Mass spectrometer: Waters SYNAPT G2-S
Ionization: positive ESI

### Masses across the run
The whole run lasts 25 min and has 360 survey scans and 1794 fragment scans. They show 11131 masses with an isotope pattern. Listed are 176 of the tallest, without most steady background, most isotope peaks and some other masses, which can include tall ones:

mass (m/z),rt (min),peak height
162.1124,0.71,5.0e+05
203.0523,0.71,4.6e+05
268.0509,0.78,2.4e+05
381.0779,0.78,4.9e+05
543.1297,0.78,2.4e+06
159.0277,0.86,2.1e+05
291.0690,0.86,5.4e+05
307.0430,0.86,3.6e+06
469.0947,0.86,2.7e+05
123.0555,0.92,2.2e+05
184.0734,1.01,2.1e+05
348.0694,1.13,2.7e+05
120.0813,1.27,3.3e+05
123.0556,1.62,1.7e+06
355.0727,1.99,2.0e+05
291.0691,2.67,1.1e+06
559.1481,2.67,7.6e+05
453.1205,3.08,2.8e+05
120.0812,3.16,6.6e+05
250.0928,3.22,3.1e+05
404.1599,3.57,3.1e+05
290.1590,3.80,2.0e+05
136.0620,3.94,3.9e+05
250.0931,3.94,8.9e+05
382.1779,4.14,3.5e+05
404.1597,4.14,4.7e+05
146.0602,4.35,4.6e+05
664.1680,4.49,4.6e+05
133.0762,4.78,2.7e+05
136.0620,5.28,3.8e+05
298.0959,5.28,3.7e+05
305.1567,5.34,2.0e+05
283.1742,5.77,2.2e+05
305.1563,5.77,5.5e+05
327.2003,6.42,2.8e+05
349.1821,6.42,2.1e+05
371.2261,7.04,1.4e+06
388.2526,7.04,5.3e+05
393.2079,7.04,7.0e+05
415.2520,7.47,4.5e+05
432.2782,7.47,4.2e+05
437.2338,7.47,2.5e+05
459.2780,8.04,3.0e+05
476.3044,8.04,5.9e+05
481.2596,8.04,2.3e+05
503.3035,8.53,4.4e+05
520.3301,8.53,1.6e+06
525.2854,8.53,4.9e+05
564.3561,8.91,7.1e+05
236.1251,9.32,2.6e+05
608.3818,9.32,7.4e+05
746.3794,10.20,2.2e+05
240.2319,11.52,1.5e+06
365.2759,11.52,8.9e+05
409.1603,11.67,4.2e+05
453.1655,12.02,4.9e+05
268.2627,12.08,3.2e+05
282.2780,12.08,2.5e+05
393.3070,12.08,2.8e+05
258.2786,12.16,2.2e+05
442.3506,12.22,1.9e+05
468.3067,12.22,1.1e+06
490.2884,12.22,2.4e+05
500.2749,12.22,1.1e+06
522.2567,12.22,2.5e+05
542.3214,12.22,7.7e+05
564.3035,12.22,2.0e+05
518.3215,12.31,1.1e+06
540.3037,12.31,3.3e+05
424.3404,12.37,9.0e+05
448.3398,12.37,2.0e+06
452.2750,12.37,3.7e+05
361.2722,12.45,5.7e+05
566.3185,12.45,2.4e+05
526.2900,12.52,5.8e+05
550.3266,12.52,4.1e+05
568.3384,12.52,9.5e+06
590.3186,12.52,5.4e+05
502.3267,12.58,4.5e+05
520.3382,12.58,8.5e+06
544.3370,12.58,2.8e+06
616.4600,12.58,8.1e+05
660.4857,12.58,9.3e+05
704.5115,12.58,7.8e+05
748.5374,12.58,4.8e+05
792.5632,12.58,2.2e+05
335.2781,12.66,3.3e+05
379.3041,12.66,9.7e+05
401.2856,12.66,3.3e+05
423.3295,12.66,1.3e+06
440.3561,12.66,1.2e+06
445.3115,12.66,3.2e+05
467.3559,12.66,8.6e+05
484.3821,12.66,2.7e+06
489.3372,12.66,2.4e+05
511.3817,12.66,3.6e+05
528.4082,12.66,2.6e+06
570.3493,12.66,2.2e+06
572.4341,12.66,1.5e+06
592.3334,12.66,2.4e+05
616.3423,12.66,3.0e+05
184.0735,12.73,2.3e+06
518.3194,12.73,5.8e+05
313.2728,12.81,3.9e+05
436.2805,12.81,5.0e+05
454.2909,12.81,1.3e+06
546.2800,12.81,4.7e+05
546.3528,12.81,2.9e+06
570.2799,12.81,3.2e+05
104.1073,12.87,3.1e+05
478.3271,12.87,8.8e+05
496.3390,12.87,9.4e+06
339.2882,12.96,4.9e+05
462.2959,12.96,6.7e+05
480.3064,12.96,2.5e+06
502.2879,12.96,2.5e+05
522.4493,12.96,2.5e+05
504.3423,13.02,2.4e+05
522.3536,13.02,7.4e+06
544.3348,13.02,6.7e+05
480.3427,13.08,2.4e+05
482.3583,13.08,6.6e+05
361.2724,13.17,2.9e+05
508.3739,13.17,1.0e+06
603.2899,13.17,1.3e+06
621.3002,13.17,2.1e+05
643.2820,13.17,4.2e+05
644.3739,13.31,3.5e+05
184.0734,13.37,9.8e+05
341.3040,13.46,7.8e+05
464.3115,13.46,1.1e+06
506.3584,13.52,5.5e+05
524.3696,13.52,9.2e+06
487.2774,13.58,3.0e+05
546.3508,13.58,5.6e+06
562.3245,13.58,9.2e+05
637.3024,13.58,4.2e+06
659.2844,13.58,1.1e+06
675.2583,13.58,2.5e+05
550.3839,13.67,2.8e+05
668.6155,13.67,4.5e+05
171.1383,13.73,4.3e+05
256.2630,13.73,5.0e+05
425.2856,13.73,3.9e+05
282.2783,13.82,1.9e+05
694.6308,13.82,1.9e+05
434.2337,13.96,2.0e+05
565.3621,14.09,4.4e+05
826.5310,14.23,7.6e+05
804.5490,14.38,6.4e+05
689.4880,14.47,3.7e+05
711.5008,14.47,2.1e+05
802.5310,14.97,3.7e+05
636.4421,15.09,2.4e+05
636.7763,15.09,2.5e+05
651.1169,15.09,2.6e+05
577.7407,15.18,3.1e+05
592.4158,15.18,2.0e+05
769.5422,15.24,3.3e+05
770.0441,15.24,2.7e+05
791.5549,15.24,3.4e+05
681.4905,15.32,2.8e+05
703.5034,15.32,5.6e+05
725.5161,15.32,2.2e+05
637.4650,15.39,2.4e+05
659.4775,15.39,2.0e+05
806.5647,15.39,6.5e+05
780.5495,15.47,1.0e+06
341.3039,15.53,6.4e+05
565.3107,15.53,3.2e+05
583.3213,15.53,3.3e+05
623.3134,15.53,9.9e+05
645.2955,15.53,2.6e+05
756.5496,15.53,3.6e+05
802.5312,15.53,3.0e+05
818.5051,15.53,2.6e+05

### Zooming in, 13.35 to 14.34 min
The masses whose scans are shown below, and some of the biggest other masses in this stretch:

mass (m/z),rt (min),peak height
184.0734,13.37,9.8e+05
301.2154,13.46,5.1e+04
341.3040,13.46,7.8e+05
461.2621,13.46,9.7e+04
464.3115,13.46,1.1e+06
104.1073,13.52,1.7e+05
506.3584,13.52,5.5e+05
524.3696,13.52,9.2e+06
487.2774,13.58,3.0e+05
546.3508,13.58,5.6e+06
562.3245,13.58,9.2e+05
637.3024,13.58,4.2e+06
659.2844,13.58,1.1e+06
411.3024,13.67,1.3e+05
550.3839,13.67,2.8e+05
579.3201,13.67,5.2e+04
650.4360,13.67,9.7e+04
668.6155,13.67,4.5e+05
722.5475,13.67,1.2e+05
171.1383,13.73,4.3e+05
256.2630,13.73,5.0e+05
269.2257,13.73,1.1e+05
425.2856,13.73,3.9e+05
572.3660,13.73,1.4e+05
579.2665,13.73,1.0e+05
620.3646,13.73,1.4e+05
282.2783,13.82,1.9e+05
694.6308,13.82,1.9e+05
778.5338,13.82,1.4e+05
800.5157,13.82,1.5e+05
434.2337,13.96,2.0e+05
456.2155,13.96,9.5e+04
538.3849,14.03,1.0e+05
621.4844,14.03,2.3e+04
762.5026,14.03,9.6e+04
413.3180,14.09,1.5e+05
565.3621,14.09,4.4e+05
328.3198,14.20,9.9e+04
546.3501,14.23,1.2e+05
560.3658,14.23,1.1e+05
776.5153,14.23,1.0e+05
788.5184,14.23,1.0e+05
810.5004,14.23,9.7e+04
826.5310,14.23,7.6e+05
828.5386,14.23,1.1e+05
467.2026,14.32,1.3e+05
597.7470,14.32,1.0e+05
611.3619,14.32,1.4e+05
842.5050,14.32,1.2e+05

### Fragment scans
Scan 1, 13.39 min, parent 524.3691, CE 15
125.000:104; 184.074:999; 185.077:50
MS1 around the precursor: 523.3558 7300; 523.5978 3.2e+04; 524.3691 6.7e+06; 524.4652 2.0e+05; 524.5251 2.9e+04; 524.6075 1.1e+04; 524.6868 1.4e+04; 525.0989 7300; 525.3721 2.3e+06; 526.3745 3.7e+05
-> Ion formula C26H55NO7P+; adduct and structure open. (p = 1.00). Likely class: Glycerophospholipids.
Peaks:
  125.000 C2H6O4P+
  184.074 C5H15NO4P+

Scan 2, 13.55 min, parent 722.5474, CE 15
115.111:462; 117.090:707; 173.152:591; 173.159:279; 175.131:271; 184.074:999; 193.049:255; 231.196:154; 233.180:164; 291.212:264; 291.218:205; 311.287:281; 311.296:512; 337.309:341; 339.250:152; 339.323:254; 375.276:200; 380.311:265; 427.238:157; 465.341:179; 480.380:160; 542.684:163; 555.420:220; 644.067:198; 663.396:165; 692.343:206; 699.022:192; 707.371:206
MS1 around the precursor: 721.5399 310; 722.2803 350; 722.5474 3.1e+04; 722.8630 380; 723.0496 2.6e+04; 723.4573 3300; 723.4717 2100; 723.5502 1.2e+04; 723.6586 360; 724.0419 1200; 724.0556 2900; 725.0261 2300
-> Reads as multiply charged ion. This ion alone may not settle the call. (p = 0.90) The spectrum may be mixed.

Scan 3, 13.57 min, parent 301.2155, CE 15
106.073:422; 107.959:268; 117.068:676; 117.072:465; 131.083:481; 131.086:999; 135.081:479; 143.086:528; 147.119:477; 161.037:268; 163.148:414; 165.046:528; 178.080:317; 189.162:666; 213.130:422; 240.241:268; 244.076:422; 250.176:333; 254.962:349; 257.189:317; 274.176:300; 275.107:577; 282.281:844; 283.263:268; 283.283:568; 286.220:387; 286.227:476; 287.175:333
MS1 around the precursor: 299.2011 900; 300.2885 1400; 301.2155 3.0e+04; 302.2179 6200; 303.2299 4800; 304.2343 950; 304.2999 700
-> Best ion formula, uncertain: C20H29O2+. Some main peaks are unassigned, so the spectrum may be mixed.

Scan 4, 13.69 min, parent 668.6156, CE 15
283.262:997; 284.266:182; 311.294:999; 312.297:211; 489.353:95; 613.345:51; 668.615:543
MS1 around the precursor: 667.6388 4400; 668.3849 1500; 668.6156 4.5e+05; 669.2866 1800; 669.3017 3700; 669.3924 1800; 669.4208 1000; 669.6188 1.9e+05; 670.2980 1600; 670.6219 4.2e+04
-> Best ion formula, uncertain: C41H82NO5+.
Peaks:
  283.262 C18H35O2+
  311.294 C20H39O2+
  668.615 C41H82NO5+ precursor

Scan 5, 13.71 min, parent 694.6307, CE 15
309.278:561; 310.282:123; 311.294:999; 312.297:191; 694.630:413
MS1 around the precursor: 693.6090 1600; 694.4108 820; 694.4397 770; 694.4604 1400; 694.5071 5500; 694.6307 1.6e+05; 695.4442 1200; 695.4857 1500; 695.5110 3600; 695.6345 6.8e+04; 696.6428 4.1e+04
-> Best ion formula, uncertain: C43H84NO5+. (p = 0.59).
Peaks:
  309.278 C20H37O2+
  311.294 C20H39O2+
  694.630 C43H84NO5+ precursor
Possible structures for C43H84NO5 [M]+ (probability):
  CCCCCCCCC=CCCCCCCCC(=O)OCC[N+](C)(CCO)CCOC(=O)CCCCCCCCCCCCCCCCC 48%
  something else 52%

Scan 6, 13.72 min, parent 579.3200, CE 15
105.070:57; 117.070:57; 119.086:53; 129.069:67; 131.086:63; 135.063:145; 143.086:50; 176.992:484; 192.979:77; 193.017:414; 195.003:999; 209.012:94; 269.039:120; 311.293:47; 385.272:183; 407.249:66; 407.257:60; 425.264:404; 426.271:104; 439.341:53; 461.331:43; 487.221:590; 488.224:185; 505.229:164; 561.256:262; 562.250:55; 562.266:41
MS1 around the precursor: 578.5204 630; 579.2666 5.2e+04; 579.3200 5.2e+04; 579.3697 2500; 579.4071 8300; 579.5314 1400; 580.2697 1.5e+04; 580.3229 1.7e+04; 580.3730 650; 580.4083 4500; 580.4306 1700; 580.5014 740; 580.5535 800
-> Low-mass fragments fit 131.086 C10H11+, 129.069 C10H9+, 119.086 C9H11+, 117.070 C9H9+, 105.070 C8H9+. Ranked ion formulas (unconfirmed): C26H51N4O6S2+ 0.23. The spectrum may be mixed.

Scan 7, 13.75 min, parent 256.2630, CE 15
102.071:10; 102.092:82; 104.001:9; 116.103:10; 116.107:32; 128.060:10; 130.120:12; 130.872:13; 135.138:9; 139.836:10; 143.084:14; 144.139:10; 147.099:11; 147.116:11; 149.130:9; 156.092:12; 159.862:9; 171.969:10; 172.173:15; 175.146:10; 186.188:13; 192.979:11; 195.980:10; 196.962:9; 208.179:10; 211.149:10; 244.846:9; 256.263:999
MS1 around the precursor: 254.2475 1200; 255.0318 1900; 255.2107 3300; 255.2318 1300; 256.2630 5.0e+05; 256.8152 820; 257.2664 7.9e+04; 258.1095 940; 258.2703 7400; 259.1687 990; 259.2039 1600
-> Best ion formula, uncertain: C16H34NO+.

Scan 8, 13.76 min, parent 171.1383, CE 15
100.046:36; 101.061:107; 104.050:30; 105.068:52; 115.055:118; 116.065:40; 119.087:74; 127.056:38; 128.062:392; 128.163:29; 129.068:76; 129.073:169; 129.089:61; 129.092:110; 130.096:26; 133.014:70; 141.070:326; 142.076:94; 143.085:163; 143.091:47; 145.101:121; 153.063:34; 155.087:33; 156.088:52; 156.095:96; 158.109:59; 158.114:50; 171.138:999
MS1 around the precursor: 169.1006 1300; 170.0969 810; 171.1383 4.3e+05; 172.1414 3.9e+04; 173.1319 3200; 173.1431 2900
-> Best ion formula, uncertain: C10H19O2+. This scan alone may not settle the call. Some main peaks are unassigned, so the spectrum may be mixed.

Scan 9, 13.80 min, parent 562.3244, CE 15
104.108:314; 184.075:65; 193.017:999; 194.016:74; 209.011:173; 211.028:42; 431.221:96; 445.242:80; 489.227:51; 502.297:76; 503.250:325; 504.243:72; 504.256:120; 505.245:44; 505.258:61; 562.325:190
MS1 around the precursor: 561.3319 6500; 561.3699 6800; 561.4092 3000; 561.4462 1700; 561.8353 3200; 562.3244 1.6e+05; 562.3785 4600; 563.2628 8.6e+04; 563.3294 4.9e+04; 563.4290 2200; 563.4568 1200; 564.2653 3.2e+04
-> This mass peaks at the same time as that of scan 1, and together they fit one molecule, C26H54NO7P, as [M+H]+ there and [M+K]+ here. Tentatively the lipid LPC 18:0 or its isomer PC O-18:0 (C26H54NO7P, [M+K]+). This ion alone may not settle the call. (p = 0.67).
Peaks:
  104.108 C5H14NO+
  562.325 C26H54KNO7P+ precursor

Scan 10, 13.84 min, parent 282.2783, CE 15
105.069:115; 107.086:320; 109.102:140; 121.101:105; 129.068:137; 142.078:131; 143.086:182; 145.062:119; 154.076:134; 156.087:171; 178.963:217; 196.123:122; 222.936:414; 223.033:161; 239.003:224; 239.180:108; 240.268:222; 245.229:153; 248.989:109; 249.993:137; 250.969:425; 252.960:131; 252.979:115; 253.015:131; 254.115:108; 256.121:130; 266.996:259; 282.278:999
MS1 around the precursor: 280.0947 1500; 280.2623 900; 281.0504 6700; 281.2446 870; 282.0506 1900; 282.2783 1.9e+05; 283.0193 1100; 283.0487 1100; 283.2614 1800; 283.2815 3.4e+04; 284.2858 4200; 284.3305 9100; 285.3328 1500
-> Best ion formula, uncertain: C18H36NO+. The call may need more than this one scan. Some main peaks are unassigned, so the spectrum may be mixed.

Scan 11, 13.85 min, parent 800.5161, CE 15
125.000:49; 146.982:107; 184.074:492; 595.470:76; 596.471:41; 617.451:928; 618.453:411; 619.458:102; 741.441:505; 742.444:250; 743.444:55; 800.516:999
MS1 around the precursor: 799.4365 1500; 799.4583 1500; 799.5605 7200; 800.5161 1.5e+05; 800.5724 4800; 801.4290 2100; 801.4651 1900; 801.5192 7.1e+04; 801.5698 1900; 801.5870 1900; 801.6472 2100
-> Likely formula C44H76NO8P ([M+Na]+, ion C44H76NNaO8P+). (p = 0.96). Likely class: Glycerophospholipids.
Peaks:
  146.982 C2H5NaO4P+
  800.516 C44H76NNaO8P+ precursor

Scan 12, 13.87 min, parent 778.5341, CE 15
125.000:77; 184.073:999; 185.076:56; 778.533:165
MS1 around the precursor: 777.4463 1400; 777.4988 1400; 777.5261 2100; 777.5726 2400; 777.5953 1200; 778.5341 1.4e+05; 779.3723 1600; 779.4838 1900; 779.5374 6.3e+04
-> Appears at about the same time as scan 11, and the two masses fit one molecule, C44H76NO8P, as [M+Na]+ there and [M+H]+ here. The ion is then C44H77NO8P+.
Peaks:
  125.000 C2H6O4P+
  184.073 C5H15NO4P+
  778.533 C44H77NO8P+ precursor

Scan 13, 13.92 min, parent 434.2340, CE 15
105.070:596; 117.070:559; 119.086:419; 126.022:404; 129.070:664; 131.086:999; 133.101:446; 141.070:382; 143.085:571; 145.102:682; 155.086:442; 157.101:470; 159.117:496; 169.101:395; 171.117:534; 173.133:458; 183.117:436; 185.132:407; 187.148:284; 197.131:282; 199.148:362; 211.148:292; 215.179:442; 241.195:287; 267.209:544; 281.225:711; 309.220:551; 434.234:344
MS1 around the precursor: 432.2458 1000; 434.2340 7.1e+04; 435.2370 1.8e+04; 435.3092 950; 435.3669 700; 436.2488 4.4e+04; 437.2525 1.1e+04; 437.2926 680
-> Tentatively the lipid FA 22:7 amide of taurine (C24H35NO4S, [M+H]+). (p = 0.86).
Peaks:
  105.070 C8H9+
  117.070 C9H9+
  119.086 C9H11+
  126.022 C2H8NO3S+
  129.070 C10H9+
  131.086 C10H11+
  133.101 C10H13+
  141.070 C11H9+
  143.085 C11H11+
  145.102 C11H13+
  155.086 C12H11+
  157.101 C12H13+
  159.117 C12H15+
  169.101 C13H13+
  171.117 C13H15+
  173.133 C13H17+
  183.117 C14H15+
  185.132 C14H17+
  187.148 C14H19+
  199.148 C15H19+
  211.148 C16H19+
  215.179 C16H23+
  241.195 C18H25+ loss of C6H11NO4S
  267.209 C20H27+ loss of C4H9NO4S
  281.225 C21H29+ loss of C3H7NO4S
  309.220 C22H29O+ loss of C2H7NO3S
  434.234 C24H36NO4S+ precursor

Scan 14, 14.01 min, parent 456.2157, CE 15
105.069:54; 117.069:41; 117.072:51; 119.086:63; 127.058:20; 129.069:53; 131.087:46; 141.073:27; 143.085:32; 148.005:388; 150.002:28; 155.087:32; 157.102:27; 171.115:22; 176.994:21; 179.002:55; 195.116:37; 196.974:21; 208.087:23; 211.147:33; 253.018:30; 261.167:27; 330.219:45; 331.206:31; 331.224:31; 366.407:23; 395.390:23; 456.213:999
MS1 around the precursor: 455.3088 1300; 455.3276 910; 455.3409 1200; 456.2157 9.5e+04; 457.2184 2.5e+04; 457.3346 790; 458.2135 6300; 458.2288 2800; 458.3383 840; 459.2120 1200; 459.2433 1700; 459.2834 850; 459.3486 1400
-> Appears at about the same time as scan 13, and together they fit one molecule, C24H35NO4S, as [M+H]+ there and [M+Na]+ here. Going by this scan only: Low-mass fragments fit 143.085 C11H11+, 129.069 C10H9+, 119.086 C9H11+, 105.069 C8H9+.

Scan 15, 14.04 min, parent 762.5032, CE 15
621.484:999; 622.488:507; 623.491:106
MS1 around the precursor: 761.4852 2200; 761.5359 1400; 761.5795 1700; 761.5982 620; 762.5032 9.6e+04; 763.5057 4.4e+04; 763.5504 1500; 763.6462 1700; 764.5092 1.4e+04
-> phosphatidylethanolamine; PE 38:7; C43H72NO8P; [M+H]+.

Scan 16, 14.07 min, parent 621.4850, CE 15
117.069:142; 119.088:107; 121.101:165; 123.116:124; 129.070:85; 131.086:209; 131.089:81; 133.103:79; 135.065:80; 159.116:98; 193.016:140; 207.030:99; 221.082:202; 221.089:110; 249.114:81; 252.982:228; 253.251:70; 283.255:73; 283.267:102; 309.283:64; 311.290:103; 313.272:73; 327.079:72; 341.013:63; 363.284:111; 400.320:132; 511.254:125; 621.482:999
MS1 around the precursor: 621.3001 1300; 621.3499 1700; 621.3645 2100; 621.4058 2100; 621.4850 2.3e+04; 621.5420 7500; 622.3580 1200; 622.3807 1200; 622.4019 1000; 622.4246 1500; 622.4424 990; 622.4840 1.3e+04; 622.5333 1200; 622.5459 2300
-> Low-mass fragments fit 131.086 C10H11+, 129.070 C10H9+, 121.101 C9H13+. The spectrum may be mixed.

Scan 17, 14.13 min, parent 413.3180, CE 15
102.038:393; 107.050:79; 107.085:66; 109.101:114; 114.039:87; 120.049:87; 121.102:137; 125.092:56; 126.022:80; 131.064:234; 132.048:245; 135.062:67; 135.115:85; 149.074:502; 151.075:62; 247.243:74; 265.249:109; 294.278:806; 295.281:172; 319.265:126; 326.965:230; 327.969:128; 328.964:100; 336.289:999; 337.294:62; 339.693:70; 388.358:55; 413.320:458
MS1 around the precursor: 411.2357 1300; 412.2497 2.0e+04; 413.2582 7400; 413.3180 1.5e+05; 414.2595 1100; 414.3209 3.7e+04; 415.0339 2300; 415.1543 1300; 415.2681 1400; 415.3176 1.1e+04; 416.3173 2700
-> Likely formula C23H44N2O2S ([M+H]+, ion C23H45N2O2S+). (p = 0.83).
Peaks:
  107.050 C7H7O+
  107.085 C8H11+
  109.101 C8H13+
  121.102 C9H13+
  131.064 C5H11N2S+
  132.048 C5H10NOS+
  149.074 C5H13N2OS+
  151.075 C9H11O2+
  247.243 C18H31+ loss of C5H14N2O2S
  294.278 C19H36NO+ loss of C4H9NOS
  336.289 C21H38NO2+ loss of C2H7NS
  413.320 C23H45N2O2S+ precursor
Possible structures for C23H44N2O2S [M+H]+ (probability):
  CCCCCCCCC=CCCCCCCCC(=O)NCCC(=O)NCCS (in silico) 18%
  something else 82%

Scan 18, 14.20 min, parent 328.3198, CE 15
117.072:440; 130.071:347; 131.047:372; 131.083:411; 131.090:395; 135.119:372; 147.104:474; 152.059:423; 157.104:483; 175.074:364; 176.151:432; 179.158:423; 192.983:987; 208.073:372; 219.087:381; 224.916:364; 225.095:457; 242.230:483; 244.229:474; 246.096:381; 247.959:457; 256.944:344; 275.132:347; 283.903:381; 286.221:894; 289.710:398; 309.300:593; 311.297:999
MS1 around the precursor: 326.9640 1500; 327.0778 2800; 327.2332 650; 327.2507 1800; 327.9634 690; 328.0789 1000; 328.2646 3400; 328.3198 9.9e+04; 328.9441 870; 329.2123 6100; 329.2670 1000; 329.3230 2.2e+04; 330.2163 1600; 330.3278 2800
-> Ion formula C20H42NO2+; adduct and structure open. Some main peaks are unassigned, so the spectrum may be mixed.

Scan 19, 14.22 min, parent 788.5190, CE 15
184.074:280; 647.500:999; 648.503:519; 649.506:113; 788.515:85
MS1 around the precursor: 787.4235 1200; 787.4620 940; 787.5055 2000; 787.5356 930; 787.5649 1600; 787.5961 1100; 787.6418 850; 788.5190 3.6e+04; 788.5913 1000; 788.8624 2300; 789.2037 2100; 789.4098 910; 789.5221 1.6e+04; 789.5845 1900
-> Ion formula C45H75NO8P+; adduct and structure open.

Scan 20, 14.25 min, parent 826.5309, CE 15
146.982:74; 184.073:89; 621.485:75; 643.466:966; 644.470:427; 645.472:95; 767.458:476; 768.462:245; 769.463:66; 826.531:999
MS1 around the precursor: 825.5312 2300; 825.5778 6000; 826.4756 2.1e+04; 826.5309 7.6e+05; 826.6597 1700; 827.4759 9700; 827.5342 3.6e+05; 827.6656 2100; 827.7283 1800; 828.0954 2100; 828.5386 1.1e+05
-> Likely formula C46H78NO8P ([M+Na]+, ion C46H78NNaO8P+). (p = 0.88). Likely class: Glycerophospholipids.
Peaks:
  146.982 C2H5NaO4P+
  767.458 C43H69NaO8P+ loss of C3H9N
  768.462 C42H68NNaO8P+ loss of C4H10
  826.531 C46H78NNaO8P+ precursor

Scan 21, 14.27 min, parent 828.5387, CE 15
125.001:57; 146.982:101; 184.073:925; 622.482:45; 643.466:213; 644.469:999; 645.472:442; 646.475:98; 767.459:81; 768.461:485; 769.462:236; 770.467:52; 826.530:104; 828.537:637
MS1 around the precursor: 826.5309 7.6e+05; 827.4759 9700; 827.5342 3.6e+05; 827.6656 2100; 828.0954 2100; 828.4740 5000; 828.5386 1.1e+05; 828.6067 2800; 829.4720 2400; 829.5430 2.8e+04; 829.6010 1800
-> Best ion formula, uncertain: C46H78NNaO8P+. (p = 0.90) Likely class: Glycerophospholipids. The selected precursor is its M+2 isotope peak.

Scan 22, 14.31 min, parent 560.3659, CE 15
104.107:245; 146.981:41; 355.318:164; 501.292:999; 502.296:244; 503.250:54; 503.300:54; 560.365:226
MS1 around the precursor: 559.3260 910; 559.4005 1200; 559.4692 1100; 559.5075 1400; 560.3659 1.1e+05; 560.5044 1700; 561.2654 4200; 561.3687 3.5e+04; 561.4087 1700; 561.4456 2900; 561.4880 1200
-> Ion formula C27H56NNaO7P+; adduct and structure open.

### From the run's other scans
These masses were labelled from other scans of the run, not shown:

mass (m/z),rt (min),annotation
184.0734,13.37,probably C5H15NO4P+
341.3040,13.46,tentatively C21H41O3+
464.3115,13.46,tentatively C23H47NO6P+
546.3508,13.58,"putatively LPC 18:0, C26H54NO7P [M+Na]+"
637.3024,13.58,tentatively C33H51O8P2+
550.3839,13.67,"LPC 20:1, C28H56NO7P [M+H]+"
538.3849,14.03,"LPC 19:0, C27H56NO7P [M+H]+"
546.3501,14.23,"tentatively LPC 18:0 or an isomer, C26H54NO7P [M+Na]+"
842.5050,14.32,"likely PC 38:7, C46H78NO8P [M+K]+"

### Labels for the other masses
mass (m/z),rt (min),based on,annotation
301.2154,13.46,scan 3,tentatively C20H29O2+ (the spectrum may be mixed)
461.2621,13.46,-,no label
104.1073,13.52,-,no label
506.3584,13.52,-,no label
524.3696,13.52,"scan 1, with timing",probably [M+H]+ of the molecule that gives 546.3508 (putatively LPC 18:0)
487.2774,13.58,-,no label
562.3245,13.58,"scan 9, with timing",probably [M+K]+ of the molecule that gives 546.3508 (putatively LPC 18:0)
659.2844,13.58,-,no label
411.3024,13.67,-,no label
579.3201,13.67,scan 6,no label
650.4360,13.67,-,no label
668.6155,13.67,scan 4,tentatively C41H82NO5+
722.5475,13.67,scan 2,probably a multiply charged ion
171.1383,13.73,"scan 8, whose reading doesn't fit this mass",no label
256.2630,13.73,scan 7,tentatively C16H34NO+
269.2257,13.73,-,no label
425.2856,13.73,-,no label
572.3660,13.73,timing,probably [M+Na]+ of the molecule that gives 550.3839 (LPC 20:1)
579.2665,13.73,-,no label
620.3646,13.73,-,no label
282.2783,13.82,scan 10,tentatively C18H36NO+ (the spectrum may be mixed)
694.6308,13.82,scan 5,tentatively C43H84NO5+
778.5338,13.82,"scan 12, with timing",probably [M+H]+ of the molecule that gives 800.5157 (C44H76NO8P)
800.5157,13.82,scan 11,probably C44H76NO8P [M+Na]+
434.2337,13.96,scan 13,"tentatively FA 22:7 amide of taurine, C24H35NO4S [M+H]+"
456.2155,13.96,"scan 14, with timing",probably [M+Na]+ of the molecule that gives 434.2337 (tentatively FA 22:7 amide of taurine)
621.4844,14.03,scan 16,no label
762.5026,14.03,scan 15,"PE 38:7, C43H72NO8P [M+H]+"
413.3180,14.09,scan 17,probably C23H44N2O2S [M+H]+
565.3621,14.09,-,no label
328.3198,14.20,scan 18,probably C20H42NO2+ (the spectrum may be mixed)
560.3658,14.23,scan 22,probably C27H56NNaO7P+
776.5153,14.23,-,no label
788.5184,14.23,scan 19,probably C45H75NO8P+
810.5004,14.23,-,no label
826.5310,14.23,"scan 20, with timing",probably [M+Na]+ of the molecule that gives 842.5050 (likely PC 38:7)
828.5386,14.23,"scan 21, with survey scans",probably an isotope peak of 826.5310
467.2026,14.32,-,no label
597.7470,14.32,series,"likely an ethoxylated polymer, one of a series 44.026 Da apart in neutral mass"
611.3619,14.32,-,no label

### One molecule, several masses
- At 13.58 min, 3 masses probably come from one molecule, putatively LPC 18:0 (C26H54NO7P): 546.3508 [M+Na]+, 524.3696 [M+H]+ and 562.3245 [M+K]+.
- At 13.67 min, 2 masses probably come from one molecule, LPC 20:1 (C28H56NO7P): 550.3839 [M+H]+ and 572.3660 [M+Na]+.
- At 13.82 min, 2 masses probably come from one molecule, C44H76NO8P: 800.5157 [M+Na]+ and 778.5338 [M+H]+.
- At 13.96 min, 2 masses probably come from one molecule, tentatively FA 22:7 amide of taurine (C24H35NO4S): 434.2337 [M+H]+ and 456.2155 [M+Na]+.
- At 14.32 min, 2 masses probably come from one molecule, likely PC 38:7 (C46H78NO8P): 842.5050 [M+K]+ and 826.5310 [M+Na]+.